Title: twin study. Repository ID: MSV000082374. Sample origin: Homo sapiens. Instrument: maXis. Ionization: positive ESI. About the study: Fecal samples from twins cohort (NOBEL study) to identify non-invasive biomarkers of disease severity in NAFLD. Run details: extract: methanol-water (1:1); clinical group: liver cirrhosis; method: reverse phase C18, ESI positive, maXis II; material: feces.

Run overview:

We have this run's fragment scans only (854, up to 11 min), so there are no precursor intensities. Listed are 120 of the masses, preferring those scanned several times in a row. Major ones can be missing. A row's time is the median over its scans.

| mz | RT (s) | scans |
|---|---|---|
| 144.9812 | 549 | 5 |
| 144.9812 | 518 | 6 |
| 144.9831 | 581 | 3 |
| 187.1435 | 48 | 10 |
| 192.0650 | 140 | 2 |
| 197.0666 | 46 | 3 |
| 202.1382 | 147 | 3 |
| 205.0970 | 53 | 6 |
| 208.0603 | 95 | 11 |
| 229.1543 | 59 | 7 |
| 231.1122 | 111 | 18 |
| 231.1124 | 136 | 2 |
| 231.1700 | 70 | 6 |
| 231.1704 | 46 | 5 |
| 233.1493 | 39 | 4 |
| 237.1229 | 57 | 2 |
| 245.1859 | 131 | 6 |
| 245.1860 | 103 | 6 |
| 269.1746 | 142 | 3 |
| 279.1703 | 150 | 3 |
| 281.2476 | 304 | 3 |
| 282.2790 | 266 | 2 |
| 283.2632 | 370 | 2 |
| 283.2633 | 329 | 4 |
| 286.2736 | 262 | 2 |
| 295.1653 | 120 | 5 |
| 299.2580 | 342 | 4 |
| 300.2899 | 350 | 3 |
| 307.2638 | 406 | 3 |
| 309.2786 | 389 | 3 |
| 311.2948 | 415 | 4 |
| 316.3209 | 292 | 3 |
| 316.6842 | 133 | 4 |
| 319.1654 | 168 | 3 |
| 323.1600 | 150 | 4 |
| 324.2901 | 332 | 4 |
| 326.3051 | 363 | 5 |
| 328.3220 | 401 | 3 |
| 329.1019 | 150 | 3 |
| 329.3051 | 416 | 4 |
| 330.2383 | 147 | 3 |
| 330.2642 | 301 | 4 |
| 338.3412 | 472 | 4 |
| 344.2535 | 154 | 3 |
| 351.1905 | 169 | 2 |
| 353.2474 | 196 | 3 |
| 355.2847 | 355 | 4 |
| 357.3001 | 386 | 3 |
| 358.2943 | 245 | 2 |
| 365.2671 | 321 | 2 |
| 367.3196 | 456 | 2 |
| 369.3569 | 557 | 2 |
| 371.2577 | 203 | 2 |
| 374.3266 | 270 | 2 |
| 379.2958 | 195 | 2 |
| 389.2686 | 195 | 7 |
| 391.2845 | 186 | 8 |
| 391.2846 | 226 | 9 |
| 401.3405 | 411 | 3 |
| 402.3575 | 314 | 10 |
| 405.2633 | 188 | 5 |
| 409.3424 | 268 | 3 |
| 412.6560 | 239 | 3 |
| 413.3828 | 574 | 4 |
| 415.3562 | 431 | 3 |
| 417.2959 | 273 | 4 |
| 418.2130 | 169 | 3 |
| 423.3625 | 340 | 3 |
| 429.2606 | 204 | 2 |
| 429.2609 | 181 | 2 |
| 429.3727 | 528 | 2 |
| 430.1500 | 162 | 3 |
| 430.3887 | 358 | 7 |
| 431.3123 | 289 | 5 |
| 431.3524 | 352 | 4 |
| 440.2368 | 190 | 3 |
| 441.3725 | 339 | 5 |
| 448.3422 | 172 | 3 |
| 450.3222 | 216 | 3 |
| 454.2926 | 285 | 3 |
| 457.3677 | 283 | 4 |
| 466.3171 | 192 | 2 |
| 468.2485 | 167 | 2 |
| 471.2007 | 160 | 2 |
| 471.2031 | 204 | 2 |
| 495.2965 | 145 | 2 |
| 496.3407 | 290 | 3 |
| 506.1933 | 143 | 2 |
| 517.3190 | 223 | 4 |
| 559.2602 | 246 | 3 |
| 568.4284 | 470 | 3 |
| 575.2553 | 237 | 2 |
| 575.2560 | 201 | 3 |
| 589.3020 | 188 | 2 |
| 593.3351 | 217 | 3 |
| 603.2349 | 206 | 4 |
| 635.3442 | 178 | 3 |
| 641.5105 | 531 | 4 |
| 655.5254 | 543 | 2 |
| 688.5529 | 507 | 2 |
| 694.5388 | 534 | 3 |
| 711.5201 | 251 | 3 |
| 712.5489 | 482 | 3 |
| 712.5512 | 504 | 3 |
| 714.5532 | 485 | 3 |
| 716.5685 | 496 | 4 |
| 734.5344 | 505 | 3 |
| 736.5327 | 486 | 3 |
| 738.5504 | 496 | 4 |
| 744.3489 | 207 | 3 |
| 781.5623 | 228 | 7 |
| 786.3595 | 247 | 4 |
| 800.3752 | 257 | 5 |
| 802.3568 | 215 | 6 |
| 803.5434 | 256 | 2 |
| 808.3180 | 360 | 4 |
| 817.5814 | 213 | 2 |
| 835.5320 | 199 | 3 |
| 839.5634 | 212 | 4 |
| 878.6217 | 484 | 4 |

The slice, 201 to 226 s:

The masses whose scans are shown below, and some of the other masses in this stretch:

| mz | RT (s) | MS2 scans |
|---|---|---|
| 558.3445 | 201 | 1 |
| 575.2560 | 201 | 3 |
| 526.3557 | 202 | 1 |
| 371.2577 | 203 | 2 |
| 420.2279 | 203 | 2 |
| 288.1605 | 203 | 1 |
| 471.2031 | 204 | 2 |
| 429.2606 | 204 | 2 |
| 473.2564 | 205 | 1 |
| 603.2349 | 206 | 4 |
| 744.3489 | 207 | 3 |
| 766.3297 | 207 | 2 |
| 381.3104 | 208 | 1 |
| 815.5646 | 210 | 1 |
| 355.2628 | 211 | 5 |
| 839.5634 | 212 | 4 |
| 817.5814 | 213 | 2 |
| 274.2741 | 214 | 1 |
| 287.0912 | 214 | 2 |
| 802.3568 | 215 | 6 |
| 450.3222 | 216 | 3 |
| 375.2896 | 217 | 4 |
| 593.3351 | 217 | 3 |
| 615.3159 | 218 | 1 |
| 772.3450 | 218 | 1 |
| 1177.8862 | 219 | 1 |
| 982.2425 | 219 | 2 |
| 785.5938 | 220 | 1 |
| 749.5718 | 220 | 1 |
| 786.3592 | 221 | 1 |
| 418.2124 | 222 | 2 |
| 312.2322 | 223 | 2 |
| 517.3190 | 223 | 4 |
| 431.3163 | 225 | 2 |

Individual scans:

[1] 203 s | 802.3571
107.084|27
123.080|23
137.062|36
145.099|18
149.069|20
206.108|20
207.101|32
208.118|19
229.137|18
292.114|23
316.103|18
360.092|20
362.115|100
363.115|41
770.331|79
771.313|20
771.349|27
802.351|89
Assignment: Tentative composition C43H52N3O12+. This scan alone may not settle the call.
Structure candidates for C43H51N3O12 [M+H]+, most likely first: COC1C=COC2(C)Oc3c(C)c(O)c4c(O)c(c5c(nc6cc(C)ccn65)c4c3C2=O)NC(=O)C(CO)=CC=CC(C)C(O)C(C)C(O)C(C)C(OC(C)=O)C1C (0.15) | COC1C=COC2(C)Oc3c(C)c(O)c4c(O)c(c5c(nc6cc(C)ccn65)c4c3C2=O)NC(=O)C(C)=CC=CC(C)C(O)C(CO)C(O)C(C)C(OC(C)=O)C1C (0.06) | COC1C=COC2(C)Oc3c(C)c(O)c4c(O)c(c(C=Nc5ccccn5)c(O)c4c3C2=O)NC(=O)C(C)=CC=CC(C)C(O)C(C)C(O)C(C)C(OC(C)=O)C1C (0.03) | COC1C=COC2(C)Oc3c(C)c(O)c4c(O)c(c5c(nc6cc(C)ccn65)c4c3C2=O)NC(=O)C2(C)OC2C=CC(C)C(O)C(C)C(O)C(C)C(OC(C)=O)C1C (0.03) | COC1C=COC2(C)Oc3c(C)c(O)c4c(O)c(c5c(nc6cc(C)ccn65)c4c3C2=O)NC(=O)C(C)=CC=CC(C)C(O)C(C)C(O)C(C)C(OC(=O)CO)C1C (0.03) | none of these (0.70)
Peak formulas, by exact mass: 107.084 C8H11+ | 123.080 C8H11O+ | 149.069 C8H9N2O+ | 206.108 C16H14+• | 207.101 C12H15O3+ | 208.118 C8H18NO5+ | 316.103 C16H16N2O5+• | 363.115 C29H15+ | 802.351 C43H52N3O12+ precursor

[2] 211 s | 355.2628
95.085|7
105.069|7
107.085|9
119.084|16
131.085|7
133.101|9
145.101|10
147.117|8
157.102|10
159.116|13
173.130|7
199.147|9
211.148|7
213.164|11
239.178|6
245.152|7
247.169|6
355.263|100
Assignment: C24H35O2+; most likely C24H38O4 as [M+H-2H2O]+. No structure assigned.
Structure candidates for C24H38O4 [M+H-2H2O]+, most likely first: Apocholic acid, CC(CCC(=O)O)C1CCC2=C3CCC4CC(O)CCC4(C)C3CC(O)C21C (0.22) | CC(CCC(=O)O)C1CCC2C3C(O)CC4CCC=CC4(C)C3CC(O)C12C (0.22) | none of these (0.56)
Peak formulas, by exact mass: 95.085 C7H11+ | 105.069 C8H9+ | 107.085 C8H11+ | 119.084 C9H11+ | 131.085 C10H11+ | 133.101 C10H13+ | 145.101 C11H13+ | 147.117 C11H15+ | 159.116 C12H15+ (loss of C12H20O2) | 199.147 C15H19+ (loss of C9H16O2) | 211.148 C16H19+ (loss of C8H16O2) | 213.164 C16H21+ (loss of C8H14O2) | 239.178 C18H23+ (loss of C6H12O2) | 245.152 C16H21O2+ (loss of C8H14) | 247.169 C16H23O2+ (loss of C8H12) | 355.263 C24H35O2+ precursor

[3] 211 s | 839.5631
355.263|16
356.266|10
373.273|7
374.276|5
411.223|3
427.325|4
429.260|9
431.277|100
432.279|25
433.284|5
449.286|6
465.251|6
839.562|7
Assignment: The ion is C48H80NaO10+.
Peak formulas, by exact mass: 355.263 C24H35O2+ | 431.277 C26H39O5+ | 449.286 C24H42NaO6+ | 839.562 C48H80NaO10+ precursor

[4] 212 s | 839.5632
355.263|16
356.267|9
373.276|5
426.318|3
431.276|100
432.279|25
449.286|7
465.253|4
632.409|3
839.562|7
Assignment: The ion is C48H80NaO10+.
Peak formulas, by exact mass: 355.263 C24H35O2+ | 839.562 C48H80NaO10+ precursor

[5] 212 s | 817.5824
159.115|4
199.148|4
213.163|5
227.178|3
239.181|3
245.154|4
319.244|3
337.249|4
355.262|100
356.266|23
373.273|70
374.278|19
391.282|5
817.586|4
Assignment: The ion is C48H81O10+.

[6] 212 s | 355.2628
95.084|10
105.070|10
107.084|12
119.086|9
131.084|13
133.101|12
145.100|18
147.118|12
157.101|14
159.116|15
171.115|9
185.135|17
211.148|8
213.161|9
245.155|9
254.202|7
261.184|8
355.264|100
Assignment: Low-mass fragments fit 159.116 C12H15+, 133.101 C10H13+, 105.070 C8H9+. No confident formula. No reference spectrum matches.

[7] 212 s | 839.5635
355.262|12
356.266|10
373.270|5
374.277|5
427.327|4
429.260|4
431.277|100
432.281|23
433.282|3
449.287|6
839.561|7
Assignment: The ion is C48H80NaO10+.
Peak formulas, by exact mass: 355.262 C24H35O2+ | 356.266 C22H37NaO2+• | 373.270 C22H38NaO3+ | 431.277 C26H39O5+ | 449.287 C26H41O6+ | 839.561 C48H80NaO10+ precursor

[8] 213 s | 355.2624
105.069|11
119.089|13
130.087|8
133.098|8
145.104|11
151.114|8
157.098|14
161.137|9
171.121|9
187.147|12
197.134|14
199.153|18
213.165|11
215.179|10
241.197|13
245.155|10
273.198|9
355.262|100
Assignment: Tentative composition C24H35O2+.

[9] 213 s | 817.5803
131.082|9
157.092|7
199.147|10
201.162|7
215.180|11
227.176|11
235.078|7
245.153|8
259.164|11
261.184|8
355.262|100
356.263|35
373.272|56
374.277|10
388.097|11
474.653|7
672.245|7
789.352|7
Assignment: The ion is C48H81O10+.
Peak formulas, by exact mass: 199.147 C15H19+ | 201.162 C15H21+ | 245.153 C16H21O2+ | 261.184 C17H25O2+ | 355.262 C24H35O2+ | 373.272 C24H37O3+

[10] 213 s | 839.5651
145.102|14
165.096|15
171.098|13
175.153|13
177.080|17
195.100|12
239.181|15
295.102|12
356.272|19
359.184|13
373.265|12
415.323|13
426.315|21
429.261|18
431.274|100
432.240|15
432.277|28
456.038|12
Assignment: The ion is C48H80NaO10+. This scan alone may not settle the call.

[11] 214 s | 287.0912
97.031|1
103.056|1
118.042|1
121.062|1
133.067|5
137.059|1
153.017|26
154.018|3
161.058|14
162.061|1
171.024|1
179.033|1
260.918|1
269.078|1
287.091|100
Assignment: Level 2: isosakuranetin | C16H14O5 | [M+H]+ | COc1ccc(C2CC(=O)c3c(O)cc(O)cc3O2)cc1.
Peak formulas, by exact mass: 137.059 C8H9O2+ (loss of C8H6O3) | 153.017 C7H5O4+ (loss of C9H10O) | 161.058 C10H9O2+ (loss of C6H6O3) | 179.033 C9H7O4+ (piece *C1CC(=O)c2c(O)cc(O)cc2O1) | 287.091 C16H15O5+ precursor

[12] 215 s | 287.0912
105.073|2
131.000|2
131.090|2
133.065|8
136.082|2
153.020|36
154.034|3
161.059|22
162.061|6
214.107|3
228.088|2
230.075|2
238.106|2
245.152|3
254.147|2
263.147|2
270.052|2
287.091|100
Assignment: The ion is C16H15O5+.

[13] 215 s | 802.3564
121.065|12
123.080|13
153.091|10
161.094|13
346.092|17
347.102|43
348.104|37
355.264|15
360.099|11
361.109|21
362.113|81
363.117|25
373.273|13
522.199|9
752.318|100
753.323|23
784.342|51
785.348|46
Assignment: Tentative composition C43H52N3O12+. This scan alone may not settle the call.
Structure candidates for C43H51N3O12 [M+H]+, most likely first: COC1C=COC2(C)Oc3c(C)c(O)c4c(O)c(c5c(nc6cc(C)ccn65)c4c3C2=O)NC(=O)C(CO)=CC=CC(C)C(O)C(C)C(O)C(C)C(OC(C)=O)C1C (0.19) | COC1C=COC2(C)Oc3c(C)c(O)c4c(O)c(c5c(nc6cc(C)ccn65)c4c3C2=O)NC(=O)C(C)=CC=CC(C)C(O)C(CO)C(O)C(C)C(OC(C)=O)C1C (0.04) | COC1C=COC2(C)Oc3c(C)c(O)c4c(O)c(c5c(nc6cc(C)ccn65)c4c3C2=O)NC(=O)C(C)=CC=CC(CO)C(O)C(C)C(O)C(C)C(OC(C)=O)C1C (0.04) | COC1C=COC2(C)Oc3c(C)c(O)c4c(O)c(c5c(nc6cc(C)ccn65)c4c3C2=O)NC(=O)C(C)=CC=CC(C)C(O)C(C)(O)C(O)C(C)C(OC(C)=O)C1C (0.03) | COC1C=COC2(C)Oc3c(C)c(O)c4c(O)c(c5c(nc6cc(C)ccn65)c4c3C2=O)NC(=O)C2(C)OC2C=CC(C)C(O)C(C)C(O)C(C)C(OC(C)=O)C1C (0.03) | none of these (0.67)
Peak formulas, by exact mass: 121.065 C8H9O+ | 123.080 C8H11O+ | 153.091 C9H13O2+ | 161.094 C9H11N3+• | 346.092 C20H14N2O4+• | 347.102 C20H15N2O4+ | 348.104 C14H20O10+• | 362.113 C22H18O5+• | 373.273 C24H37O3+ | 522.199 C31H28N3O5+ | 784.342 C43H50N3O11+ (loss of H2O) | 785.348 C43H51N3O11+•

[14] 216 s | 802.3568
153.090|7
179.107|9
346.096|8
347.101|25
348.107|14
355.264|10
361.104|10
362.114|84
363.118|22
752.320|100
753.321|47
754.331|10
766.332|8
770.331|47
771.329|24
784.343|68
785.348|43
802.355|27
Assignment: Tentative composition C43H52N3O12+. This scan alone may not settle the call.

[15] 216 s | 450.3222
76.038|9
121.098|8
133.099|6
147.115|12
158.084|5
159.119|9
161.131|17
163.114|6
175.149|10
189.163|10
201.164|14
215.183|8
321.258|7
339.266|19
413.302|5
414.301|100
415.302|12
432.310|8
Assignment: The ion is C26H44NO5+. This scan alone may not settle the call.

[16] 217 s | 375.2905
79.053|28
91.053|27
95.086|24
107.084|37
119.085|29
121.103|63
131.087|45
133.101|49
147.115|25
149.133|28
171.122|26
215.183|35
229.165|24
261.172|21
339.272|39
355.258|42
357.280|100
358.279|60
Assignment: The ion is C24H39O3+. This scan alone may not settle the call. Much of the strong signal is not assigned to this ion.

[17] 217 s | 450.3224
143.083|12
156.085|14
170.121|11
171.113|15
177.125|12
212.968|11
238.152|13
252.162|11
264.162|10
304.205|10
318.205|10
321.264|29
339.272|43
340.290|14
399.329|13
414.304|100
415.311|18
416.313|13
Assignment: The ion is C26H44NO5+. This scan alone may not settle the call. Much of the strong signal is not assigned to this ion.

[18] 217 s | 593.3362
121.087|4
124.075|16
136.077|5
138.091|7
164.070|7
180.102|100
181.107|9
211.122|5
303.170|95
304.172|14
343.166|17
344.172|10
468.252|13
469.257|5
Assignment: Low-mass fragments fit 138.091 C8H12NO+, 124.075 C7H10NO+. No confident formula. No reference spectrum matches.

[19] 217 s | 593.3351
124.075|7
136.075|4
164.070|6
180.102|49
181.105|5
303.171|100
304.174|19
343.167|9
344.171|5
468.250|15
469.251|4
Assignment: C33H45N4O6+; most likely C33H44N4O6 as [M+H]+. No structure assigned.
Structure candidates for C33H44N4O6 [M+H]+, most likely first: Urobilinogen, CCC1=C(C)C(Cc2[nH]c(Cc3[nH]c(CC4NC(=O)C(C)=C4CC)c(C)c3CCC(=O)O)c(CCC(=O)O)c2C)NC1=O (0.47) | CCC1=C(C)C(Cc2[nH]c(Cc3[nH]c(CC4NC(=O)C(CC)=C4C)c(C)c3CCC(=O)O)c(CCC(=O)O)c2C)NC1=O (0.14) | none of these (0.39)
Peak formulas, by exact mass: 124.075 C7H10NO+ | 164.070 C9H10NO2+ | 180.102 C10H14NO2+ | 303.171 C20H21N3+• | 343.167 C24H23O2+ | 468.250 C31H34NO3+

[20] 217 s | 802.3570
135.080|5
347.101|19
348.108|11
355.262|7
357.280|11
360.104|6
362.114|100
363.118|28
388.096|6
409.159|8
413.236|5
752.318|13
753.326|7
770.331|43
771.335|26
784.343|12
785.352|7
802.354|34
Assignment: Tentative composition C43H52N3O12+. This scan alone may not settle the call.
Structure candidates for C43H51N3O12 [M+H]+, most likely first: COC1C=COC2(C)Oc3c(C)c(O)c4c(O)c(c5c(nc6cc(C)ccn65)c4c3C2=O)NC(=O)C(CO)=CC=CC(C)C(O)C(C)C(O)C(C)C(OC(C)=O)C1C (0.13) | COC1C=COC2(C)Oc3c(C)c(O)c4c(O)c(c5c(nc6cc(C)ccn65)c4c3C2=O)NC(=O)C(C)=CC=CC(C)C(O)C(CO)C(O)C(C)C(OC(C)=O)C1C (0.03) | COC1C=COC2(C)Oc3c(C)c(O)c4c(O)c(c5c(nc6cc(C)ccn65)c4c3C2=O)NC(=O)C(C)=CC=CC(CO)C(O)C(C)C(O)C(C)C(OC(C)=O)C1C (0.03) | none of these (0.81)
Peak formulas, by exact mass: 135.080 C9H11O+ | 347.101 C20H15N2O4+ | 348.108 C20H16N2O4+• | 355.262 C24H35O2+ | 409.159 C19H25N2O8+ | 413.236 C18H37O10+ | 771.335 C42H49N3O11+• | 784.343 C43H50N3O11+ (loss of H2O) | 802.354 C43H52N3O12+ precursor

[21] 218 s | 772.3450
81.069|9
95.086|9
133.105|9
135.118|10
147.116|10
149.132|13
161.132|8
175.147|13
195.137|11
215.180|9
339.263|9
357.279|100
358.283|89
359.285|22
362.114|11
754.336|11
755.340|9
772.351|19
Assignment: Low-mass fragments fit 149.132 C11H17+, 147.116 C11H15+, 81.069 C6H9+. No confident formula. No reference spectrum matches.

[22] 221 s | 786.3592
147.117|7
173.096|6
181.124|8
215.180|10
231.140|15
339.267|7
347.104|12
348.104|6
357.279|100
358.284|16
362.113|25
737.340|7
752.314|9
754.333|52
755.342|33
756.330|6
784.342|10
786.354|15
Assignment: Tentative composition C43H52N3O11+.

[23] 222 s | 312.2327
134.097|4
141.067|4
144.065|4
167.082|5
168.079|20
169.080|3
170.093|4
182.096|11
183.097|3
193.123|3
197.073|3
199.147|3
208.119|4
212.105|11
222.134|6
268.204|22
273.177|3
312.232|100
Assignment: Tentative composition C21H30NO+. This scan alone may not settle the call.
Peak formulas, by exact mass: 168.079 C12H10N+ (loss of C9H20O) | 182.096 C13H12N+ (loss of C8H18O) | 199.147 C15H19+ (loss of C6H11NO) | 212.105 C14H14NO+ (loss of C7H16) | 268.204 C19H26N+ (loss of C2H4O) | 312.232 C21H30NO+ precursor

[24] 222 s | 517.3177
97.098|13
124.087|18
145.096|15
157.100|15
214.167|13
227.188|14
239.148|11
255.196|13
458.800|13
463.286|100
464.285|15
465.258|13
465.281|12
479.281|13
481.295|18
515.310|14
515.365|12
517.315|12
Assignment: Tentative composition C27H49O7S+. This scan alone may not settle the call.

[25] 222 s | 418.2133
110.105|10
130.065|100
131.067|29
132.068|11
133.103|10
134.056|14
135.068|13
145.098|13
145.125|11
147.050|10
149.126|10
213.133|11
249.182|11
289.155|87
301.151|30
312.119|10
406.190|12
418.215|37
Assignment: Tentative composition C25H28N3O3+. This scan alone may not settle the call.
Structure candidates for C25H27N3O3 [M+H]+, most likely first: OC1CCC(Cc2cc(-c3ccccc3)on2)OC1CNCc1c[nH]c2ccccc12 (0.25) | none of these (0.75)
Peak formulas, by exact mass: 130.065 C9H8N+ | 135.068 C8H9NO+• | 289.155 C19H19N3+• | 418.215 C25H28N3O3+ precursor

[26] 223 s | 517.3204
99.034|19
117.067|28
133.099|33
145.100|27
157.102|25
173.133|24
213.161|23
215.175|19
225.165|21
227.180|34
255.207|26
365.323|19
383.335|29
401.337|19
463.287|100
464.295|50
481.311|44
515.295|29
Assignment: Tentative composition C27H49O7S+.

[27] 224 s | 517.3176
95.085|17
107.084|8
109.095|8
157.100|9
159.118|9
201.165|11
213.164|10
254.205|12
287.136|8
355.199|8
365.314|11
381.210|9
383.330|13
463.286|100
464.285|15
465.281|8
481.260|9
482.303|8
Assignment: Tentative composition C27H49O7S+.
Peak formulas, by exact mass: 95.085 C7H11+ | 157.100 C12H13+ | 463.286 C27H43O4S+ (loss of 3 H2O)

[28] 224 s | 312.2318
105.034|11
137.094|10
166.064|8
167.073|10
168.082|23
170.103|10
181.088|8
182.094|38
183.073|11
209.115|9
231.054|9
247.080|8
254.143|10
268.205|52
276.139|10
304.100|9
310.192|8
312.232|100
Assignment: Tentative composition C21H30NO+.

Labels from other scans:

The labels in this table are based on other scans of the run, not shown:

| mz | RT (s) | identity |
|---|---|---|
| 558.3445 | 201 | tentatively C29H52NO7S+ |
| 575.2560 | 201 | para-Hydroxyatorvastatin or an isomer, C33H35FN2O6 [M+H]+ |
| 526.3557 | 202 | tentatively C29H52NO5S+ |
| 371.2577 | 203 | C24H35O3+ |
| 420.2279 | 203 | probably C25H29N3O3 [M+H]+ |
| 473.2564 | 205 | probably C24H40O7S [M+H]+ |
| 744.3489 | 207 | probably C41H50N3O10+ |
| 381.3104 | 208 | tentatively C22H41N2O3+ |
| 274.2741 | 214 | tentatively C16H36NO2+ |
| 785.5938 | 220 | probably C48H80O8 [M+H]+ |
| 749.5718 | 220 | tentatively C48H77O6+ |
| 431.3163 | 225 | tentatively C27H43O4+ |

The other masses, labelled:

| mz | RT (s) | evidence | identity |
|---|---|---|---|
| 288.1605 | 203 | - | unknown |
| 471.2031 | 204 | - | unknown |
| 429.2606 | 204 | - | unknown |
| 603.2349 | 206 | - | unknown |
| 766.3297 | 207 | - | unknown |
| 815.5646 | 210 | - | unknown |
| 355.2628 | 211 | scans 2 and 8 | probably C24H38O4 [M+H-2H2O]+ |
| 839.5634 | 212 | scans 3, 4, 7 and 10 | C48H80NaO10+ |
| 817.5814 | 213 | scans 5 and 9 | probably C48H81O10+ |
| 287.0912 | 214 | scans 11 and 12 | putatively isosakuranetin, C16H14O5 [M+H]+ |
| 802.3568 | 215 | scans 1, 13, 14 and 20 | tentatively C43H52N3O12+ |
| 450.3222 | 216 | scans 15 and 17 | probably C26H44NO5+ |
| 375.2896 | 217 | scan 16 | probably C24H39O3+ (the spectrum may be mixed) |
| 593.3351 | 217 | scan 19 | probably C33H44N4O6 [M+H]+ |
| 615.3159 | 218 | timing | probably [M+Na]+ of the molecule that gives 593.3351 (C33H44N4O6) |
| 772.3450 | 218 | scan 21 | unknown |
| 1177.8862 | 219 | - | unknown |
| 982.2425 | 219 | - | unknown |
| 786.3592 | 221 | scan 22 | tentatively C43H52N3O11+ |
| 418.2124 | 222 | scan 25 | tentatively C25H28N3O3+ |
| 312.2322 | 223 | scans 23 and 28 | tentatively C21H30NO+ |
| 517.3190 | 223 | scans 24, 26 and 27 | tentatively C27H49O7S+ |

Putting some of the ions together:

- At 217 s, 2 masses probably come from one molecule, C33H44N4O6: 593.3351 [M+H]+ and 615.3159 [M+Na]+.